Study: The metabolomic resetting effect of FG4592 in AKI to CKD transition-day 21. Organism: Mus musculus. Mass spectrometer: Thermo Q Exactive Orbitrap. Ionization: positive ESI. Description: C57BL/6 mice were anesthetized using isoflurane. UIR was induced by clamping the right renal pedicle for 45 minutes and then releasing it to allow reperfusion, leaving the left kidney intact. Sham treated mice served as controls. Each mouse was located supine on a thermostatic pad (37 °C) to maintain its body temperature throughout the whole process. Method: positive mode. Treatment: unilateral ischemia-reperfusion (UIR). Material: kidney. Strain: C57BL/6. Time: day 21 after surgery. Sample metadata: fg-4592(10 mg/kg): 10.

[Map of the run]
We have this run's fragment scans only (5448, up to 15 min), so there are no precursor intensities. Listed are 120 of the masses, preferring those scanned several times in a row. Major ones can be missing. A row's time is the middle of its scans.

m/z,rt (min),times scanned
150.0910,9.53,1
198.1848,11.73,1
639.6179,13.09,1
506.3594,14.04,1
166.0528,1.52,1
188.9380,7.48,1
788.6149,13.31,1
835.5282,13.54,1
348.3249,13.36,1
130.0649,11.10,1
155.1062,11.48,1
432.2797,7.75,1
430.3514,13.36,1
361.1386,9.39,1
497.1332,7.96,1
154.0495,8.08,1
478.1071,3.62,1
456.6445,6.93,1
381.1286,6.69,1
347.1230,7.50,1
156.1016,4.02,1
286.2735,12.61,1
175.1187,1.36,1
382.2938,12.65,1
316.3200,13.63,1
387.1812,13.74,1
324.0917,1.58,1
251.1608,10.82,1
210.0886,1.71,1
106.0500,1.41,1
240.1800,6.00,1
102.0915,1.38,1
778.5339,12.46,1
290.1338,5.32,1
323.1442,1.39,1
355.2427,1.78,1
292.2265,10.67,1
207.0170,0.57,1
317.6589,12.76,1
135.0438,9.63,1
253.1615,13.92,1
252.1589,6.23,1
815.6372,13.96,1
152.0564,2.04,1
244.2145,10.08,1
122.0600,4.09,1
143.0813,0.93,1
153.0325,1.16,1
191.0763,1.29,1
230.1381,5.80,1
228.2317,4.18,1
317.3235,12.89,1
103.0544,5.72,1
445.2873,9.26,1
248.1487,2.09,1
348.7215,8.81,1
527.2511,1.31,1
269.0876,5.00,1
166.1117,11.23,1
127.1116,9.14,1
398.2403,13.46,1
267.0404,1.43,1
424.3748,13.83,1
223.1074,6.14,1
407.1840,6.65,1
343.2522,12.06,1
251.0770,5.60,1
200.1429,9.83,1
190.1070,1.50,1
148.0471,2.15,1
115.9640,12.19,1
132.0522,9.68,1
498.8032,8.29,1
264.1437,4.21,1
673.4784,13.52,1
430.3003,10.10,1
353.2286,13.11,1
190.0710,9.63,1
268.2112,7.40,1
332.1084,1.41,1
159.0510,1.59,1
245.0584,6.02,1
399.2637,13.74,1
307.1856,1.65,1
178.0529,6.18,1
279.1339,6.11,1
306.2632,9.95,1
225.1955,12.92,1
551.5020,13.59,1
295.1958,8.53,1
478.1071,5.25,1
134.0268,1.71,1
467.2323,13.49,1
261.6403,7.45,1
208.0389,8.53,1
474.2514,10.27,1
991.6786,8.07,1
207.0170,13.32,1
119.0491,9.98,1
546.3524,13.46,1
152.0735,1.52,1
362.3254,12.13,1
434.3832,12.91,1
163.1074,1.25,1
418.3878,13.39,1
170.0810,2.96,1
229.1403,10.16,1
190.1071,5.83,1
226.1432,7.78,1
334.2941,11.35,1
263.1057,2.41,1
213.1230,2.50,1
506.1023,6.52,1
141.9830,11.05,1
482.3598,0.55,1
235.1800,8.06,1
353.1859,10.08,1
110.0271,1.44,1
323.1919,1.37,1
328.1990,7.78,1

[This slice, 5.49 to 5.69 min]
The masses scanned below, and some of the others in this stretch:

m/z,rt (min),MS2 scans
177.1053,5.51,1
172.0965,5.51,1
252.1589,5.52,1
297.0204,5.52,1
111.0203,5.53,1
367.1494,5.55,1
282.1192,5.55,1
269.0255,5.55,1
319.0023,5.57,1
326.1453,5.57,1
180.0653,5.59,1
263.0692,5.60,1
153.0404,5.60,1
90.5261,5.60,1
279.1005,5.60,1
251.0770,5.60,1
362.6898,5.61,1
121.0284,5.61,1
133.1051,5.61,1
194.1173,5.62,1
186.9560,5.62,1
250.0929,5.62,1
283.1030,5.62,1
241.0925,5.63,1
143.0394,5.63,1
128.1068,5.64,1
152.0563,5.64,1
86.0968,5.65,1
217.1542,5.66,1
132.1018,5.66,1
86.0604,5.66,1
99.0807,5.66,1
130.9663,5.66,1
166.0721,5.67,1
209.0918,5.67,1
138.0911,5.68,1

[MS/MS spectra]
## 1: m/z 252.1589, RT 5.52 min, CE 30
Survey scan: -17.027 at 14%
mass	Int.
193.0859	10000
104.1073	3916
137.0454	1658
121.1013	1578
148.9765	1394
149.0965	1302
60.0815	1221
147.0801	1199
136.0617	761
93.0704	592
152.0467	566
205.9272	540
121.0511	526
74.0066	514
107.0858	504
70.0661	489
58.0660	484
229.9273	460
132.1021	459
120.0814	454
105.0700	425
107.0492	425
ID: Ion C14H22NO3+, likely [M]+ of C14H22NO3; structure open. Estimated probability 0.77.
Peak assignments: 193.0859 C11H13O3+ (loss of C3H9N) | 149.0965 C10H13O+ | 147.0801 C10H11O+ | 132.1021 C6H14NO2+ | 121.1013 C9H13+ | 120.0814 C8H10N+ | 107.0858 C8H11+ | 107.0492 C7H7O+ | 105.0700 C8H9+ | 104.1073 C5H14NO+ | 93.0704 C7H9+ | 70.0661 C4H8N+ | 60.0815 C3H10N+ | 58.0660 C3H8N+

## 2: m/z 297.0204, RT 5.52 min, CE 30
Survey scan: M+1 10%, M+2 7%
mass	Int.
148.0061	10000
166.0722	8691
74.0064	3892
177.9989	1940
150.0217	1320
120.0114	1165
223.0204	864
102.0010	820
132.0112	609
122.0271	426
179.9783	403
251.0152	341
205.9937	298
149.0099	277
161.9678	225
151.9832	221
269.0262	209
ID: [M+H]+ of C8H12N2O6S2; best candidate, uncertain: O=CNC(CSSCC(NC=O)C(=O)O)C(=O)O. Estimated probability 0.53. Likely class: Carboxylic acids and derivatives.
Structure candidates for C8H12N2O6S2 [M+H]+, most likely first: O=CNC(CSSCC(NC=O)C(=O)O)C(=O)O: 0.53 | not listed: 0.47
Peak assignments: 223.0204 C6H11N2O3S2+ (loss of C2H2O3) | 179.9783 C4H6NO3S2+ | 177.9989 C5H8NO2S2+ | 166.0722 C5H12NO5+ | 150.0217 C4H8NO3S+ | 148.0061 C4H6NO3S+ | 132.0112 C4H6NO2S+ | 122.0271 C3H8NO2S+ | 120.0114 C3H6NO2S+ | 102.0010 C3H4NOS+ | 74.0064 C2H4NS+

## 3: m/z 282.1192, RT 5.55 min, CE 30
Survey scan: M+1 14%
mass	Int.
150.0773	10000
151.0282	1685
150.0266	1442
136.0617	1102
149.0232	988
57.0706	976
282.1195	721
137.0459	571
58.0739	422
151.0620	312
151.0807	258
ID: The ion is C11H16N5O4+. Estimated probability 1.00. Likely class: Purine nucleosides.
Peak assignments: 282.1195 precursor | 150.0773 C6H8N5+ | 149.0232 C8H5O3+ | 137.0459 C5H5N4O+ | 136.0617 C5H6N5+ | 57.0706 C4H9+

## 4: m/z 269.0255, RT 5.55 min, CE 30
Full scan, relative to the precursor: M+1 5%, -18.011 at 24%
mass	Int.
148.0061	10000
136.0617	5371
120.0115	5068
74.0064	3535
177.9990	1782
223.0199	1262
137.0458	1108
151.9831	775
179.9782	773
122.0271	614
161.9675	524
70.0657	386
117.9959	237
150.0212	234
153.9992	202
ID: Ion C7H13N2O5S2+, likely [M+H]+ of C7H12N2O5S2; structure open. Estimated probability 0.98. Likely class: Carboxylic acids and derivatives.
Structure candidates for C7H12N2O5S2 [M+H]+, most likely first: NC(CSSCC(NC=O)C(=O)O)C(=O)O (in silico): 0.16 | not listed: 0.84
Peak assignments: 223.0199 C6H11N2O3S2+ (loss of CH2O2) | 179.9782 C4H6NO3S2+ (loss of C3H7NO2) | 177.9990 C5H8NO2S2+ (loss of C2H5NO3) | 161.9675 C4H4NO2S2+ | 151.9831 C3H6NO2S2+ | 148.0061 C4H6NO3S+ | 137.0458 C5H13S2+ | 122.0271 C3H8NO2S+ | 120.0115 C3H6NO2S+ | 74.0064 C2H4NS+

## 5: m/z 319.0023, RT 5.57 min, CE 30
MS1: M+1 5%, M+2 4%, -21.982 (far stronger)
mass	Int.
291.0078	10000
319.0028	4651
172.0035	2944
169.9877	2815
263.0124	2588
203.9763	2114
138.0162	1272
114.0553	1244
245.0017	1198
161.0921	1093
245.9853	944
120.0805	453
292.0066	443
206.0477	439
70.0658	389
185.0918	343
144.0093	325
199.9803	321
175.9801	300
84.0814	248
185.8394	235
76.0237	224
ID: Appears at about the same time as scan 2, and the two masses fit one molecule, C8H12N2O6S2, as [M+H]+ there and [M+Na]+ here. The ion is then C8H12N2NaO6S2+.
Peak assignments: 319.0028 precursor | 291.0078 C7H12N2NaO5S2+ (loss of CO) | 206.0477 C7H12NO4S+ | 203.9763 C4H7NNaO3S2+ | 172.0035 C4H7NNaO3S+ | 169.9877 C4H5NNaO3S+ | 138.0162 C4H5NNaO3+ | 120.0805 C8H10N+ | 114.0553 C5H8NO2+

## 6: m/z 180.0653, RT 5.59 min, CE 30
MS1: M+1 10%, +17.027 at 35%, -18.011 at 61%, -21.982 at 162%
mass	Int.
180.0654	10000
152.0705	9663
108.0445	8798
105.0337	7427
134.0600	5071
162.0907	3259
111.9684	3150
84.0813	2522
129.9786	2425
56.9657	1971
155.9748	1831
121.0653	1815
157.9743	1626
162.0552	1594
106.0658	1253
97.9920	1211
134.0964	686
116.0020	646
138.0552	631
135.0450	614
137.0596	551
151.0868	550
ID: Ion C9H10NO3+, likely [M+H]+ of C9H9NO3; structure open. Estimated probability 0.73.
Structure candidates for C9H9NO3 [M+H]+, most likely first: Hippuric acid, O=C(O)CNC(=O)c1ccccc1: 0.10 | CC1C(=O)OCc2ccc(C=O)n21: 0.10 | N-(3,4-dihydroxyphenyl)prop-2-enamide, C=CC(=O)Nc1ccc(O)c(O)c1: 0.04 | not listed: 0.76
Peak assignments: 180.0654 precursor | 162.0552 C9H8NO2+ (loss of H2O) | 152.0705 C8H10NO2+ (loss of CO) | 138.0552 C7H8NO2+ (loss of C2H2O) | 137.0596 C8H9O2+ (loss of HNCO) | 135.0450 C8H7O2+ (loss of CH3NO) | 134.0600 C8H8NO+ (loss of CH2O2) | 121.0653 C8H9O+ (loss of CHNO2) | 108.0445 C6H6NO+ (loss of C3H4O2) | 106.0658 C7H8N+ (loss of C2H2O3) | 105.0337 C7H5O+ (loss of C2H5NO2)

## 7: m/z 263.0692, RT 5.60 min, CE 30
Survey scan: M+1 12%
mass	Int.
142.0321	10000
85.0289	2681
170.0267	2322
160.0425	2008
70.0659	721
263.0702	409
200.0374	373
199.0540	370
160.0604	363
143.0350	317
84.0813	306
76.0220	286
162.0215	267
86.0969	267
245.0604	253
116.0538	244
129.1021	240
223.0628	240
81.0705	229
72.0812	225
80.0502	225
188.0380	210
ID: The ion is C9H15N2O5S+. Estimated probability 0.99. Likely class: Carboxylic acids and derivatives.
Structure candidates for C9H16N2O6S [M+H-H2O]+, most likely first: O=C(O)CCC(O)NC(CS)C(=O)NCC(=O)O (in silico): 0.16 | not listed: 0.84
Peak assignments: 263.0702 precursor | 170.0267 C7H8NO2S+ (loss of C2H7NO3) | 160.0425 C6H10NO2S+ | 142.0321 C6H8NOS+ | 85.0289 C4H5O2+ | 70.0659 C4H8N+

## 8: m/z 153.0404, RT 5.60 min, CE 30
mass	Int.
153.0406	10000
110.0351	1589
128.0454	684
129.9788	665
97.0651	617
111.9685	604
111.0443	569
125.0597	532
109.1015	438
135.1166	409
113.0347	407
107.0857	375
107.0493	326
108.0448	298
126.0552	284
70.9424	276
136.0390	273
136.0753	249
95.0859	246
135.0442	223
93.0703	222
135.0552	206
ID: Tentative composition C5H5N4O2+.

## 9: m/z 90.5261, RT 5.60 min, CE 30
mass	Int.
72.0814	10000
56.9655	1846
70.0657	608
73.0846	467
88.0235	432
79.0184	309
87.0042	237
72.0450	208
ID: No confident match or formula. The spectrum may be mixed.

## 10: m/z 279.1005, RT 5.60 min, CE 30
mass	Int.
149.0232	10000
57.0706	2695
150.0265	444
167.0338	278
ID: Tentatively gamma-Glutamylmethionine, CSCCC(NC(=O)CCC(N)C(=O)O)C(=O)O or a related isomer (C10H18N2O5S, [M+H]+). This spectrum alone may not be enough to confirm it. Estimated probability 0.61. The spectrum may be mixed.
Structure candidates for C10H18N2O5S [M+H]+, most likely first: gamma-Glutamylmethionine, CSCCC(NC(=O)CCC(N)C(=O)O)C(=O)O: 0.35 | not listed: 0.65
Peak assignments: 149.0232 C8H5O3+ | 57.0706 C4H9+

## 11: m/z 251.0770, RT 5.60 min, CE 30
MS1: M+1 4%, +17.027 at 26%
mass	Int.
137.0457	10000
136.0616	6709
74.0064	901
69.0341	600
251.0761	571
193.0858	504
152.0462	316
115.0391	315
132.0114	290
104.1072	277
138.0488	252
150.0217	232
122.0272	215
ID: Ion C10H11N4O4+, likely [M+H]+ of C10H10N4O4; structure open. Estimated probability 0.90.
Structure candidates, most likely first: O=c1[nH]cnc2c1ncn2C1OC(CO)=CC1O as [M+H]+: 0.10 | O=c1[nH]cnc2c1ncn2C1C=C(O)C(CO)O1 as [M+H]+ (in silico): 0.05 | Inosine, O=c1nc[nH]c2c1ncn2C1OC(CO)C(O)C1O as [M+H-H2O]+: 0.03 | not listed: 0.82
Peak assignments: 251.0761 precursor | 137.0457 C5H5N4O+ | 69.0341 C4H5O+

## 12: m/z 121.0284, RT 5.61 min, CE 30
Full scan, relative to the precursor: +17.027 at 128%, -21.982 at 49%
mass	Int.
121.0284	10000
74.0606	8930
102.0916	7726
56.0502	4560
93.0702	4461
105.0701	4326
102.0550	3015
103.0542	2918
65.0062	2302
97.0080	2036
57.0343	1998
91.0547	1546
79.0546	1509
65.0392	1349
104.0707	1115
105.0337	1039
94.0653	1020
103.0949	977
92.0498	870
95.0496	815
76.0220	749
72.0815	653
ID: The ion is C7H5O2+. This scan alone may not settle the call.

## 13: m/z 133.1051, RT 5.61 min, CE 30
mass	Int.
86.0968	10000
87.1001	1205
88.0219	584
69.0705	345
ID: Tentatively Isoleucine, CCC(C)C(N)C(=O)O or a related isomer (C6H13NO2, [M+H]+). Estimated probability 0.55. Likely class: Carboxylic acids and derivatives. The selected precursor is its M+1 isotope peak. The spectrum may be mixed.

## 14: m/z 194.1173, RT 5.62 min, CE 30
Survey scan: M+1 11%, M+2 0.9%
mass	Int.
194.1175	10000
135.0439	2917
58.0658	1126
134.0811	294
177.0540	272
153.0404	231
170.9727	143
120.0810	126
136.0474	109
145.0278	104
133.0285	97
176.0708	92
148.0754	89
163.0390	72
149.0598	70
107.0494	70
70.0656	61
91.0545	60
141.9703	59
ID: Tentatively (4-carboxyphenyl)methyl-trimethylazanium, C[N+](C)(C)Cc1ccc(C(=O)O)cc1 or a related isomer (C11H16NO2, [M]+). Estimated probability 0.52.
Structure candidates for C11H16NO2 [M]+, most likely first: (4-carboxyphenyl)methyl-trimethylazanium, C[N+](C)(C)Cc1ccc(C(=O)O)cc1: 0.43 | (3-carboxyphenyl)methyl-trimethylazanium, C[N+](C)(C)Cc1cccc(C(=O)O)c1: 0.06 | not listed: 0.51
Peak assignments: 194.1175 precursor | 135.0439 C8H7O2+ (loss of C3H9N) | 120.0810 C8H10N+ (loss of C3H6O2) | 58.0658 C3H8N+

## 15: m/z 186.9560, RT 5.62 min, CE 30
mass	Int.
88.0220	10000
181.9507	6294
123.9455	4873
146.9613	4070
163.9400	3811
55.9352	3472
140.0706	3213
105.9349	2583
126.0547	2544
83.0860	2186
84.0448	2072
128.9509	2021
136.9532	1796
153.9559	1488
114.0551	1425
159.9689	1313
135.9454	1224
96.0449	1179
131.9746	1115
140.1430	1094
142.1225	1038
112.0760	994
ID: Reads as iron adduct ion (FeC4H5NO4+). Estimated probability 0.93. The spectrum may be mixed.

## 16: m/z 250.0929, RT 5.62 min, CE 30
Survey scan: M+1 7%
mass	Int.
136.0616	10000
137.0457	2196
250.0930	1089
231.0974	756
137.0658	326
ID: The ion is C10H12N5O3+. This ion alone may not settle the call. Estimated probability 0.96.
Peak assignments: 250.0930 precursor | 137.0457 C5H5N4O+ | 136.0616 C5H6N5+

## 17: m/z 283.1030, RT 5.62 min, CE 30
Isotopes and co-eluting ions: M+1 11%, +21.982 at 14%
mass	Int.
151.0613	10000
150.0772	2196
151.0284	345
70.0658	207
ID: Ion C11H15N4O5+, likely [M+H]+ of C11H14N4O5; structure open. Estimated probability 0.95.
Structure candidates for C11H14N4O5 [M+H]+, most likely first: 1-Methylinosine, Cn1cnc2c(ncn2C2OC(CO)C(O)C2O)c1=O: 0.06 | 6-O-methylinosine, COc1ncnc2c1ncn2C1OC(CO)C(O)C1O: 0.05 | not listed: 0.89
Peak assignments: 151.0613 C6H7N4O+ | 150.0772 C5H12NO4+

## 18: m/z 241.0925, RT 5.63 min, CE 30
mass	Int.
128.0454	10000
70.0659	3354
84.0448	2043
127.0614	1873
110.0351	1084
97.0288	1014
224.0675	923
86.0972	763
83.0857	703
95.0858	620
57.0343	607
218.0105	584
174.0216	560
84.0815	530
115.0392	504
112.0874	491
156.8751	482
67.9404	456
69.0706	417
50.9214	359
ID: The ion is C9H13N4O4+. Estimated probability 0.98. Likely class: Purine nucleosides.
Peak assignments: 224.0675 C9H10N3O4+ (loss of NH3) | 128.0454 C4H6N3O2+ | 127.0614 C4H7N4O+ | 115.0392 C5H7O3+ | 112.0874 C5H10N3+ | 110.0351 C4H4N3O+ | 97.0288 C5H5O2+ | 95.0858 C7H11+ | 84.0815 C5H10N+ | 84.0448 C4H6NO+ | 83.0857 C6H11+ | 70.0659 C4H8N+ | 69.0706 C5H9+ | 57.0343 C3H5O+

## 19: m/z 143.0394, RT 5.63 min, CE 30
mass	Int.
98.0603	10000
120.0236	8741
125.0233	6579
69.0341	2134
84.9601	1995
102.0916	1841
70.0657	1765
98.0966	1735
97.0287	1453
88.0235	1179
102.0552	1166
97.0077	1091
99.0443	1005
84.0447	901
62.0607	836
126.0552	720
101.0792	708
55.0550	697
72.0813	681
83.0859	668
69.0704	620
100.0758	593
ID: By mass alone: 98.0603 C5H8NO+, 84.0447 C4H6NO+, 70.0657 C4H8N+, 69.0704 C5H9+, 69.0341 C4H5O+. The spectrum may be mixed.

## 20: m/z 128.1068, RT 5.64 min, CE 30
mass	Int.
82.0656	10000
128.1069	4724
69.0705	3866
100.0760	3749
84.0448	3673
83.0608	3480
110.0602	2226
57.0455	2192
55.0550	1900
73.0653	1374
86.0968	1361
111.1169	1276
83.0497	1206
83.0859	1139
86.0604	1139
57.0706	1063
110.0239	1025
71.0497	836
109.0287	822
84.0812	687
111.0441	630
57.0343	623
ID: Ion C7H14NO+, likely [M+H]+ of C7H13NO; structure open. Estimated probability 0.76. The spectrum may be mixed.
Peak assignments: 128.1069 precursor | 100.0760 C5H10NO+ (loss of C2H4) | 86.0968 C5H12N+ (loss of C2H2O) | 86.0604 C4H8NO+ (loss of C3H6) | 84.0812 C5H10N+ (loss of C2H4O) | 84.0448 C4H6NO+ (loss of C3H8) | 83.0859 C6H11+ (loss of CH3NO) | 83.0497 C5H7O+ (loss of C2H7N) | 82.0656 C5H8N+ (loss of C2H6O) | 73.0653 C4H9O+ (loss of C3H5N) | 71.0497 C4H7O+ (loss of C3H7N) | 69.0705 C5H9+ (loss of C2H5NO) | 57.0706 C4H9+ (loss of C3H5NO) | 57.0343 C3H5O+ (loss of C4H9N) | 55.0550 C4H7+ (loss of C3H7NO)

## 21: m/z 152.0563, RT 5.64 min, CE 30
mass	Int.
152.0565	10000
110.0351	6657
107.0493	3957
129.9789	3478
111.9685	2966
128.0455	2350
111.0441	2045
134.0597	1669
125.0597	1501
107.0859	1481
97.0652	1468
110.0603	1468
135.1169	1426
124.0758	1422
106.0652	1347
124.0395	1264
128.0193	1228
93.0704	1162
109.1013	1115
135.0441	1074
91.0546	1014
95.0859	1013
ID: Tentative composition C5H6N5O+. The spectrum may be mixed.

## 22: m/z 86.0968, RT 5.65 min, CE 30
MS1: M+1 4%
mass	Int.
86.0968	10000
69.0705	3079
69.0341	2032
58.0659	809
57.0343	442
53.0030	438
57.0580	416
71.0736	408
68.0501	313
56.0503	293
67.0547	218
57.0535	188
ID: Precursor loses NH3 to 69.0705, C2H4 to 58.0659. By mass alone: 69.0705 C5H9+.

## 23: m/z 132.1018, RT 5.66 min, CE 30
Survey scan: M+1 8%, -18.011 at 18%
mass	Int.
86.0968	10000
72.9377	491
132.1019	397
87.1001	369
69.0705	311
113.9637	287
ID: Tentatively Isoleucine, CCC(C)C(N)C(=O)O or a related isomer (C6H13NO2, [M+H]+). Estimated probability 0.61. Likely class: Carboxylic acids and derivatives.
Peak assignments: 132.1019 precursor | 86.0968 C5H12N+ (loss of CH2O2)

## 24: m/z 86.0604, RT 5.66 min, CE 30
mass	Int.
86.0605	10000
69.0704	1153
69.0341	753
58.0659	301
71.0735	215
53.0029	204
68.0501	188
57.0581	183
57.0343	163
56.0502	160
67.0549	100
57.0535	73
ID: Precursor loses NH3 to 69.0341. By mass alone: 69.0341 C4H5O+. The spectrum may be mixed.

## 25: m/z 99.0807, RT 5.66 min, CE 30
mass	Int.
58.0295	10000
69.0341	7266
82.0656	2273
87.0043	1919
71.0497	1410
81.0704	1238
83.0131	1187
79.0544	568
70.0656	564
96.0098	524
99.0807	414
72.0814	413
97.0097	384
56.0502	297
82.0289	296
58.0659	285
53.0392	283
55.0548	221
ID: Tentative composition C6H11O+. The spectrum may be mixed.

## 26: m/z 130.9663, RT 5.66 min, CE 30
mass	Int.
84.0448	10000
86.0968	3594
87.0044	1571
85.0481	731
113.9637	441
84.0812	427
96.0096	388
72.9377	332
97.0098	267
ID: No annotation. The spectrum may be mixed.

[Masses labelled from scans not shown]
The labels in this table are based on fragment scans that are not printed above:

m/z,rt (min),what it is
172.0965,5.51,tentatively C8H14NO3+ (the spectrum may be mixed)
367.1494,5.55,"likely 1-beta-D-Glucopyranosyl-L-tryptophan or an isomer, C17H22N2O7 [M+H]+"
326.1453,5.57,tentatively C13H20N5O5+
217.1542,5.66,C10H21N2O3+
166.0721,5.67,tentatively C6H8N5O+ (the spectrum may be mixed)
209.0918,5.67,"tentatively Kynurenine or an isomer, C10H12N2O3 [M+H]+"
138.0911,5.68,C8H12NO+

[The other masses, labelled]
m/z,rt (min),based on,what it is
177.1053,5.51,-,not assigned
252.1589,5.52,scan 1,probably C14H22NO3 [M]+
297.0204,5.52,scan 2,"tentatively O=CNC(CSSCC(NC=O)C(=O)O)C(=O)O, C8H12N2O6S2 [M+H]+"
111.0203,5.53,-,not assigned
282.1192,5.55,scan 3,C11H16N5O4+
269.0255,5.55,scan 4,probably C7H12N2O5S2 [M+H]+
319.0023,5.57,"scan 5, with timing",probably [M+Na]+ of the molecule that gives 297.0204 (tentatively O=CNC(CSSCC(NC=O)C(=O)O)C(=O)O)
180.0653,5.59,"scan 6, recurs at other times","probably C9H9NO3 [M+H]+ (perhaps background, or a peak's tail)"
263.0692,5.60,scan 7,C9H15N2O5S+
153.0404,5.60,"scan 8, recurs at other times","tentatively C5H5N4O2+ (perhaps background, or a peak's tail)"
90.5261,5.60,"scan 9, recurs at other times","not assigned (perhaps background, or a peak's tail)"
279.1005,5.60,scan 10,"tentatively gamma-Glutamylmethionine or an isomer, C10H18N2O5S [M+H]+ (the spectrum may be mixed)"
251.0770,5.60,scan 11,probably C10H10N4O4 [M+H]+
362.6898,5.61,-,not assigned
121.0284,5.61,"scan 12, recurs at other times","probably C7H5O2+ (perhaps background, or a peak's tail)"
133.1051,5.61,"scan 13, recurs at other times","perhaps an isotope peak of C6H14NO2+ (perhaps background, or a peak's tail)"
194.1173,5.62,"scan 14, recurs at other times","tentatively (4-carboxyphenyl)methyl-trimethylazanium or an isomer, C11H16NO2 [M]+, usually a lab contaminant (perhaps background, or a peak's tail)"
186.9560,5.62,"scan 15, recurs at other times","probably an iron adduct ion (perhaps background, or a peak's tail)"
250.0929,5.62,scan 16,probably C10H12N5O3+
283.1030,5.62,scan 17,probably C11H14N4O5 [M+H]+
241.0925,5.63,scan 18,C9H13N4O4+
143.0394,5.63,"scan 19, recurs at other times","not assigned (perhaps background, or a peak's tail)"
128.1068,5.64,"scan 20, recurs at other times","probably C7H13NO [M+H]+ (the spectrum may be mixed) (perhaps background, or a peak's tail)"
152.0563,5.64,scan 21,tentatively C5H6N5O+ (the spectrum may be mixed)
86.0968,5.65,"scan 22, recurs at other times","not assigned (perhaps background, or a peak's tail)"
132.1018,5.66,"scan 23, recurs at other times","tentatively Isoleucine or an isomer, C6H13NO2 [M+H]+ (perhaps background, or a peak's tail)"
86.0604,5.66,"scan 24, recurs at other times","not assigned (perhaps background, or a peak's tail)"
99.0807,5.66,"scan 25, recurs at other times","tentatively C6H11O+ (the spectrum may be mixed) (perhaps background, or a peak's tail)"
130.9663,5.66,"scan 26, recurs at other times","not assigned (perhaps background, or a peak's tail)"

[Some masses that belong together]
- At 5.52 min, 2 masses probably come from one molecule, tentatively O=CNC(CSSCC(NC=O)C(=O)O)C(=O)O (C8H12N2O6S2): 297.0204 [M+H]+ and 319.0023 [M+Na]+.